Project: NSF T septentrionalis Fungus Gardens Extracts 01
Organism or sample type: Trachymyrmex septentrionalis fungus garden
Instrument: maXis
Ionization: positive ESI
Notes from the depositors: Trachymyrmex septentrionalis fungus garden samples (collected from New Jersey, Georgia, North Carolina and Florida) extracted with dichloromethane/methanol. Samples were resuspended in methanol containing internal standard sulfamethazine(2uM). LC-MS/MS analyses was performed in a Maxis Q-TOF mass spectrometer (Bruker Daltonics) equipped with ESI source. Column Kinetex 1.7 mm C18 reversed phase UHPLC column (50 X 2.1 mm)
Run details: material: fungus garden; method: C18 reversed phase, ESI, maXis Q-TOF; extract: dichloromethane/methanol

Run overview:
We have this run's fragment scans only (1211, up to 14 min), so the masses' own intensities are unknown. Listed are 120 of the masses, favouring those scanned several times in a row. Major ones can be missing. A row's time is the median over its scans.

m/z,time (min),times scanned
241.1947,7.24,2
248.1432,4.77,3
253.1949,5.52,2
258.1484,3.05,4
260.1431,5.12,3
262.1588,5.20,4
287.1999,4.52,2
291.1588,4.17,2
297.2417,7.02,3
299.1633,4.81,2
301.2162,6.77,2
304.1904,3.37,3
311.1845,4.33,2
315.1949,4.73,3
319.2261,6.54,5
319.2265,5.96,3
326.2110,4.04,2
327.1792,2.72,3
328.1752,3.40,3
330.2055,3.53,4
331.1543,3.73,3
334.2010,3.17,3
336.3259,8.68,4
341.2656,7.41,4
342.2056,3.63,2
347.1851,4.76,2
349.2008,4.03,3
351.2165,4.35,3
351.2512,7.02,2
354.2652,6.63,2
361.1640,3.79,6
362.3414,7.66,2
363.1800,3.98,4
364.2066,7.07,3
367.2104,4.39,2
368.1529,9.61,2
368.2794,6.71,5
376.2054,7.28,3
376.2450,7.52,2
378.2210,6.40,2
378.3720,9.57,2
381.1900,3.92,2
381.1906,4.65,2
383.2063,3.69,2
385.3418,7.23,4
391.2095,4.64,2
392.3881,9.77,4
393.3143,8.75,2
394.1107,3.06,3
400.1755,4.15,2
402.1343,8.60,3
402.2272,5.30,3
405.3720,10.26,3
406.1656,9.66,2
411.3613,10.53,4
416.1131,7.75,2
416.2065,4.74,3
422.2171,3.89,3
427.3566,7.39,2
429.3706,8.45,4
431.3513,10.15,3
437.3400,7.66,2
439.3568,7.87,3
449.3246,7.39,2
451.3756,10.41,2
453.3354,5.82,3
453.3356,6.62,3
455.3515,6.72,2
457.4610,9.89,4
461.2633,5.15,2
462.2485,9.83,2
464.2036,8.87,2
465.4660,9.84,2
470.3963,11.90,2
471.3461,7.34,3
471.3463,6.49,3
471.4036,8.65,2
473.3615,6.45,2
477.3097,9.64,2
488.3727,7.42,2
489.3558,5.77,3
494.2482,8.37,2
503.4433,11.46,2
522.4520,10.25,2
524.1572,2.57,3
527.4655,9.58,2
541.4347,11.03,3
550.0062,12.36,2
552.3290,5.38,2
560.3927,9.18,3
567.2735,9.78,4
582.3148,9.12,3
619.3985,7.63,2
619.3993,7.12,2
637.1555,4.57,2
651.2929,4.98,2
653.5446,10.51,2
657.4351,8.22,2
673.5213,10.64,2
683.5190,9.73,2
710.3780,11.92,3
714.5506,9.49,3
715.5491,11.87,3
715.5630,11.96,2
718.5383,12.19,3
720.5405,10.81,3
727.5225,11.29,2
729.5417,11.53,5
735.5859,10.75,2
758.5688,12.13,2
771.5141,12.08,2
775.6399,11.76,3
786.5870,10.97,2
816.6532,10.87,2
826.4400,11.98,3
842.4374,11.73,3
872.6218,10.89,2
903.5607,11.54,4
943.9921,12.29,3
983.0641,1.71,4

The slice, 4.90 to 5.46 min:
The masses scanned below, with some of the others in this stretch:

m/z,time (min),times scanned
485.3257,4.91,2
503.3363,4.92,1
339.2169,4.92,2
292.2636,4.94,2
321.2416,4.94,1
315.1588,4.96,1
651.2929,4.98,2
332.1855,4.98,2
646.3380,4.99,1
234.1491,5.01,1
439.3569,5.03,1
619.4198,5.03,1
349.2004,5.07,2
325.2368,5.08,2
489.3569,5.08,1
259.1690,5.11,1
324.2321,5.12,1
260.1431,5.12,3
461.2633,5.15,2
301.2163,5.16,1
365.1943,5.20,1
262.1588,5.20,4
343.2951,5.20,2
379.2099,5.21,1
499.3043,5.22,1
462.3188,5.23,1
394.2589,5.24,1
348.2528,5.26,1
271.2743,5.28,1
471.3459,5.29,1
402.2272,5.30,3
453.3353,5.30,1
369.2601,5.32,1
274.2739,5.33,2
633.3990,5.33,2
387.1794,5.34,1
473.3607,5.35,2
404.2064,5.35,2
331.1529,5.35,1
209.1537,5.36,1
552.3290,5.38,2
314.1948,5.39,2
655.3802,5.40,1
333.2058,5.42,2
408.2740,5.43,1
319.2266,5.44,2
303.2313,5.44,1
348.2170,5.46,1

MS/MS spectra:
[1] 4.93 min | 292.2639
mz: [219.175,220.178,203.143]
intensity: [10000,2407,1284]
Formula candidates: C19H34NO+, score 0.20.

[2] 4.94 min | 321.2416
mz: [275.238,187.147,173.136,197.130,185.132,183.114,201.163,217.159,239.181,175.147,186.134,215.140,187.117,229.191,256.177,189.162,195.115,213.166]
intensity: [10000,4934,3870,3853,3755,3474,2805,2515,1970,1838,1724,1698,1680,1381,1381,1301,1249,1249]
Tentative composition C20H33O3+. Some main peaks are unassigned, so the spectrum may be mixed.

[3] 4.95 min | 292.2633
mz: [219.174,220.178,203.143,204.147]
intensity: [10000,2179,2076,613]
Formula candidates: C19H34NO+, score 0.23.

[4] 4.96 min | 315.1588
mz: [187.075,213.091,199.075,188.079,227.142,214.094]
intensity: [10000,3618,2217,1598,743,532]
The ion is C19H23O4+. Likely class: Prenol lipids.
Assigned peaks: 227.142: C16H19O+ loss of C3H4O3 | 213.091: C14H13O2+ | 199.075: C13H11O2+ | 187.075: C12H11O2+

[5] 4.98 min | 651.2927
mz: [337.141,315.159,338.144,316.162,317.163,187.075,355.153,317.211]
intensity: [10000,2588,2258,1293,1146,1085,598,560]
Tentative composition C38H44NaO8+. This scan alone may not settle the call.
Assigned peaks: 355.153: C21H23O5+ | 337.141: C19H22NaO4+ | 317.211: C20H29O3+ | 315.159: C19H23O4+ | 187.075: C12H11O2+

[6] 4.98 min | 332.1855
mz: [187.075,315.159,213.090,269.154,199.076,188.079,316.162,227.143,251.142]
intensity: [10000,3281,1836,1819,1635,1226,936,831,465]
C19H26NO4+; most likely C19H22O4 as [M+NH4]+. No structure assigned.
Assigned peaks: 315.159: C19H23O4+ loss of NH3 | 269.154: C18H21O2+ loss of CH5NO2 | 251.142: C18H19O+ | 227.143: C16H19O+ | 213.090: C14H13O2+ | 187.075: C12H11O2+
Chance of each structure for C19H22O4 [M+NH4]+: CC(=O)c1ccc2c(c1)C(=O)CC1C(C)(C(=O)O)CCCC21C, p=0.47 | none of these, p=0.53

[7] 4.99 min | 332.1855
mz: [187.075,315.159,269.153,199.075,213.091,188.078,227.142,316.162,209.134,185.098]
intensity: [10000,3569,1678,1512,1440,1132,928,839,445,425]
C19H26NO4+; most likely C19H22O4 as [M+NH4]+. No structure assigned.
Assigned peaks: 315.159: C19H23O4+ loss of NH3 | 269.153: C18H21O2+ loss of CH5NO2 | 227.142: C16H19O+ | 213.091: C14H13O2+ | 199.075: C13H11O2+ | 187.075: C12H11O2+
Chance of each structure for C19H22O4 [M+NH4]+: CC(=O)c1ccc2c(c1)C(=O)CC1C(C)(C(=O)O)CCCC21C, p=0.47 | none of these, p=0.53

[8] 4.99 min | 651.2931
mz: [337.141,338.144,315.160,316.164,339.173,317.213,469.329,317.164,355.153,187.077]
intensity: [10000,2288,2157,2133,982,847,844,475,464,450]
Comes out with scan 6, and the two masses fit one molecule, C19H22O4, as [M+NH4]+ there and [2M+Na]+ here. The ion is then C38H44NaO8+.
Assigned peaks: 355.153: C21H23O5+ | 339.173: C25H23O+ | 337.141: C19H22NaO4+ | 316.164: C17H25NaO4+• | 315.160: C19H23O4+

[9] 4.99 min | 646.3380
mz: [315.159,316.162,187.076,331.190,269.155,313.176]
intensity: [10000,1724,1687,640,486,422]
C38H48NO8+; most likely C19H22O4 as [2M+NH4]+. No structure assigned. This ion alone may not settle the call.
Assigned peaks: 331.190: C20H27O4+ | 315.159: C19H23O4+ | 269.155: C18H21O2+ | 187.076: C12H11O2+

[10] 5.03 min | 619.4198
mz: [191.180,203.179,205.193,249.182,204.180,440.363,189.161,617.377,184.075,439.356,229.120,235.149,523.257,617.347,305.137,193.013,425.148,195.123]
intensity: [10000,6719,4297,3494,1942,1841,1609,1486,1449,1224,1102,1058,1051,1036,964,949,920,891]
The ion is C36H59O8+.
Assigned peaks: 440.363: C30H48O2+• | 439.356: C30H47O2+ | 305.137: C17H21O5+ | 235.149: C18H19+ | 203.179: C15H23+ | 195.123: C8H19O5+ | 193.013: C9H5O5+ | 191.180: C14H23+
Chance of each structure for C36H58O8 [M+H]+: Vitalboside A, CC1(C)CCC2(C(=O)O)CCC3(C)C(=CCC4C5(C)CCC(OC6OC(CO)C(O)C(O)C6O)C(C)(C)C5CCC43C)C2C1, p=0.19 | CC1(C)CCC2(C(=O)OC3OC(CO)C(O)C(O)C3O)CCC3(C)C(=CCC4C5(C)CCC(O)C(C)(C)C5CCC43C)C2C1, p=0.04 | CC1CCC2(C(=O)OC3OC(CO)C(O)C(O)C3O)CCC3(C)C(=CCC4C5(C)CCC(O)C(C)(C)C5CCC43C)C2C1C, p=0.03 | CC1CCC2(C(=O)O)CCC3(C)C(=CCC4C5(C)CCC(OC6OC(CO)C(O)C(O)C6O)C(C)(C)C5CCC43C)C2C1C, p=0.03 | none of these, p=0.71

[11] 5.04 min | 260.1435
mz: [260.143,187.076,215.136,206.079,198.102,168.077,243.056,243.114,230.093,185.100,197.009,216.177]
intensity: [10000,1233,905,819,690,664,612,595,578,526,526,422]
The ion is C19H18N+. This scan alone may not settle the call.

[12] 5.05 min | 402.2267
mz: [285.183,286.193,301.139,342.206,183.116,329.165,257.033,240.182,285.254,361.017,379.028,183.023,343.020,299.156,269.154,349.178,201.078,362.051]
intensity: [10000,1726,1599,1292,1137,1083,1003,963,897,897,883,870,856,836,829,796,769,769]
Tentative composition C23H32NO5+.

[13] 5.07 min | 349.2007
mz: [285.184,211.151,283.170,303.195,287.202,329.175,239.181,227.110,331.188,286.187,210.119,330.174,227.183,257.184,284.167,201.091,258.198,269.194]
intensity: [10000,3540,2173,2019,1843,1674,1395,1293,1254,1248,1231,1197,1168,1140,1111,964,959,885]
C20H29O5+; most likely C20H28O5 as [M+H]+. No structure assigned.

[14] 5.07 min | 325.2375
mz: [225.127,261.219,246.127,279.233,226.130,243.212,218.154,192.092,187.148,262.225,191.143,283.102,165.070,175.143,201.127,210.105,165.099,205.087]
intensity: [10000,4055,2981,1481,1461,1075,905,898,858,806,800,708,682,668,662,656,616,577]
Tentative composition C19H33O4+. This scan alone may not settle the call. Some main peaks are unassigned, so the spectrum may be mixed.

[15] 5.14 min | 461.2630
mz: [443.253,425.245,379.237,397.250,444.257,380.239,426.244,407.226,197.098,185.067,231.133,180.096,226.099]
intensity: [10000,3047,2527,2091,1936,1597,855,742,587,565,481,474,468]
Tentative composition C25H37N2O6+. This scan alone may not settle the call.
Assigned peaks: 443.253: C25H35N2O5+ loss of H2O | 425.245: C25H33N2O4+ loss of 2 H2O | 379.237: C24H31N2O2+ | 231.133: C10H19N2O4+

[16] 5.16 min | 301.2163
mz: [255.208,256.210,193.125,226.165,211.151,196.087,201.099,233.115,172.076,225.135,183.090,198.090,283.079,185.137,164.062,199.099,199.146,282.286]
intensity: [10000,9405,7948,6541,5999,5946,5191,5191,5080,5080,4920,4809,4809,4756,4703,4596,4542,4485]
Tentative composition C20H29O2+. This ion alone may not settle the call. Some main peaks are unassigned, so the spectrum may be mixed.

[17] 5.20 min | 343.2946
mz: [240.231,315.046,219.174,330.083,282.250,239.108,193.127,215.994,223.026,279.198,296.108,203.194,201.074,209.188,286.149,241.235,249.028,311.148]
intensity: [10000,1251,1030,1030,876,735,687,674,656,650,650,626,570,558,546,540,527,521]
The ion is C19H39N2O3+. Likely class: Carboxylic acids and derivatives.
Assigned peaks: 240.231: C15H30NO+

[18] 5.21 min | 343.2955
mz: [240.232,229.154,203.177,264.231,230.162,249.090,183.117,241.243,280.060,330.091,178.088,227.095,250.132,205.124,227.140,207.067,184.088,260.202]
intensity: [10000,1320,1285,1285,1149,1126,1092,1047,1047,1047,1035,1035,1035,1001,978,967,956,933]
The ion is C19H39N2O3+. Likely class: Carboxylic acids and derivatives.
Assigned peaks: 264.231: C17H30NO+ | 240.232: C15H30NO+ | 229.154: C11H21N2O3+ | 183.117: C14H15+

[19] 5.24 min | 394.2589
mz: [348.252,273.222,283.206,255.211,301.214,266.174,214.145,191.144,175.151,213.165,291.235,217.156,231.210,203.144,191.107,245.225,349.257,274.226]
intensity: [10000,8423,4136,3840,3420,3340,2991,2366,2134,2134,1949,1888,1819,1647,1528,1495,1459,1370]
C22H36NO5+; most likely C22H35NO5 as [M+H]+. No structure assigned.
Assigned peaks: 348.252: C21H34NO3+ loss of CH2O2 | 283.206: C20H27O+ | 273.222: C19H29O+ | 266.174: C15H24NO3+ | 255.211: C19H27+ | 231.210: C17H27+ | 214.145: C11H20NO3+ | 213.165: C16H21+ | 203.144: C14H19O+ | 191.107: C12H15O2+

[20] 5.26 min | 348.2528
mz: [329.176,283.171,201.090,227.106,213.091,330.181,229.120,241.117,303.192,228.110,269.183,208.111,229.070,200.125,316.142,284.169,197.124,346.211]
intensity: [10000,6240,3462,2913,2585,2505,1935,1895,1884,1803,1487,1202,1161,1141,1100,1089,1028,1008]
Tentative composition C21H34NO3+. Some main peaks are unassigned, so the spectrum may be mixed.

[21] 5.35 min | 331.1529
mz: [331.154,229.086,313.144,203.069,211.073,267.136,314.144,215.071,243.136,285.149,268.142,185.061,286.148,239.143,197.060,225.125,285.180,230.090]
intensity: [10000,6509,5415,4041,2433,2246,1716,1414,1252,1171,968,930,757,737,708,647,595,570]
The ion is C19H23O5+. This scan alone may not settle the call.
Assigned peaks: 331.154: precursor | 313.144: C19H21O4+ loss of H2O | 285.149: C18H21O3+ loss of CH2O2 | 267.136: C18H19O2+ loss of CH2O2 + H2O | 239.143: C17H19O+ loss of C2H4O4 | 229.086: C14H13O3+ | 197.060: C13H9O2+

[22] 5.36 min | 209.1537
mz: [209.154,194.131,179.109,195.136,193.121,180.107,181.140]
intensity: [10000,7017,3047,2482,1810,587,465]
Tentative composition C13H21O2+. The call may need more than this one scan.

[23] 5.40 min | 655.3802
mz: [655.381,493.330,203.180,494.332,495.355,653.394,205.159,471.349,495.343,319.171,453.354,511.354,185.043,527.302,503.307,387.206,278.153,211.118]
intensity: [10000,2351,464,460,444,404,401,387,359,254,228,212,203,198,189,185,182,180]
C36H56NaO9+; most likely C36H56O9 as [M+Na]+. No structure assigned.
Assigned peaks: 655.381: precursor | 527.302: C31H43O7+ | 495.343: C30H48NaO4+ | 453.354: C25H50NaO5+ | 211.118: C8H19O6+ | 205.159: C14H21O+ | 203.180: C15H23+ | 185.043: C6H10NaO5+

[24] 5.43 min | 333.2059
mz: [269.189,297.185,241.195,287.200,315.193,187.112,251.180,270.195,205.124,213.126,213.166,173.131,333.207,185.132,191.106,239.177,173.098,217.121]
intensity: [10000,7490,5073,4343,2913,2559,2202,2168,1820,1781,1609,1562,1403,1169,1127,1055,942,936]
C20H29O4+; most likely C20H28O4 as [M+H]+. No structure assigned.
Assigned peaks: 333.207: precursor | 297.185: C20H25O2+ loss of 2 H2O | 287.200: C19H27O2+ loss of CH2O2 | 269.189: C19H25O+ loss of CH2O2 + H2O | 241.195: C18H25+ loss of C2H4O4 | 217.121: C14H17O2+ | 213.126: C15H17O+ | 191.106: C12H15O2+ | 187.112: C13H15O+ | 185.132: C14H17+

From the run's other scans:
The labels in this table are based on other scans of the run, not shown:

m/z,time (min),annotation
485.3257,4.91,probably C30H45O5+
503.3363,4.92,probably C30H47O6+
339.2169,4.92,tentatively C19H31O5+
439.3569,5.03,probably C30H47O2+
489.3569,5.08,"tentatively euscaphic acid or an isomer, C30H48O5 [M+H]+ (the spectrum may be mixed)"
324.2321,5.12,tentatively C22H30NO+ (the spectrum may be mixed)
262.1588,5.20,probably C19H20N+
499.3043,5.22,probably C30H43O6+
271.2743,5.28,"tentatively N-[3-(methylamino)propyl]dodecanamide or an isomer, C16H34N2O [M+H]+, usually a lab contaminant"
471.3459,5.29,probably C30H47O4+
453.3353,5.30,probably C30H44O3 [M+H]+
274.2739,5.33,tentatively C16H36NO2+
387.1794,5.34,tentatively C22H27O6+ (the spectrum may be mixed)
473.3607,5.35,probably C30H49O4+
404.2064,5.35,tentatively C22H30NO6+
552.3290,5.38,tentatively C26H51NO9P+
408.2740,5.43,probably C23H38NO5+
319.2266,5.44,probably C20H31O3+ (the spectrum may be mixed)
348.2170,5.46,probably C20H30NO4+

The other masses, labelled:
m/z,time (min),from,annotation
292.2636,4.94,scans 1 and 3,unlabelled
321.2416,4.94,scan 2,tentatively C20H33O3+ (the spectrum may be mixed)
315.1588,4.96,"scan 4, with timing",probably [M+H]+ of the molecule that gives 332.1855 (C19H22O4)
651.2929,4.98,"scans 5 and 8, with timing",probably [2M+Na]+ of the molecule that gives 332.1855 (C19H22O4)
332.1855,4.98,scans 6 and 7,probably C19H22O4 [M+NH4]+
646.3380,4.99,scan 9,probably C19H22O4 [2M+NH4]+
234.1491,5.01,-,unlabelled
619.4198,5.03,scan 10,C36H59O8+
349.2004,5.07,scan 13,probably C20H28O5 [M+H]+
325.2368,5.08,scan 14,tentatively C19H33O4+ (the spectrum may be mixed)
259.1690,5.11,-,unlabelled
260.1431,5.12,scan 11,probably C19H18N+
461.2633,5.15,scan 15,tentatively C25H37N2O6+
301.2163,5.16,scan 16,tentatively C20H29O2+ (the spectrum may be mixed)
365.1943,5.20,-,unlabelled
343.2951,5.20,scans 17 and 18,C19H39N2O3+
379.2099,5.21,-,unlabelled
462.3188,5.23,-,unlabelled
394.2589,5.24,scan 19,probably C22H35NO5 [M+H]+
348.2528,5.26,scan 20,tentatively C21H34NO3+ (the spectrum may be mixed)
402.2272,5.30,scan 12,tentatively C23H32NO5+
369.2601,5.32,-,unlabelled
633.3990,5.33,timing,probably [M+H]+ of the molecule that gives 655.3802 (C36H56O9)
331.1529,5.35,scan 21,probably C19H23O5+
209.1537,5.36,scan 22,tentatively C13H21O2+
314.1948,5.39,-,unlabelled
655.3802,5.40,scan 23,probably C36H56O9 [M+Na]+
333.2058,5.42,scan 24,probably C20H28O4 [M+H]+
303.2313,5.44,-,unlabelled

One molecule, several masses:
- At 4.98 min, 3 masses probably come from one molecule, C19H22O4: 332.1855 [M+NH4]+, 315.1588 [M+H]+ and 651.2929 [2M+Na]+.
- At 5.40 min, 2 masses probably come from one molecule, C36H56O9: 655.3802 [M+Na]+ and 633.3990 [M+H]+.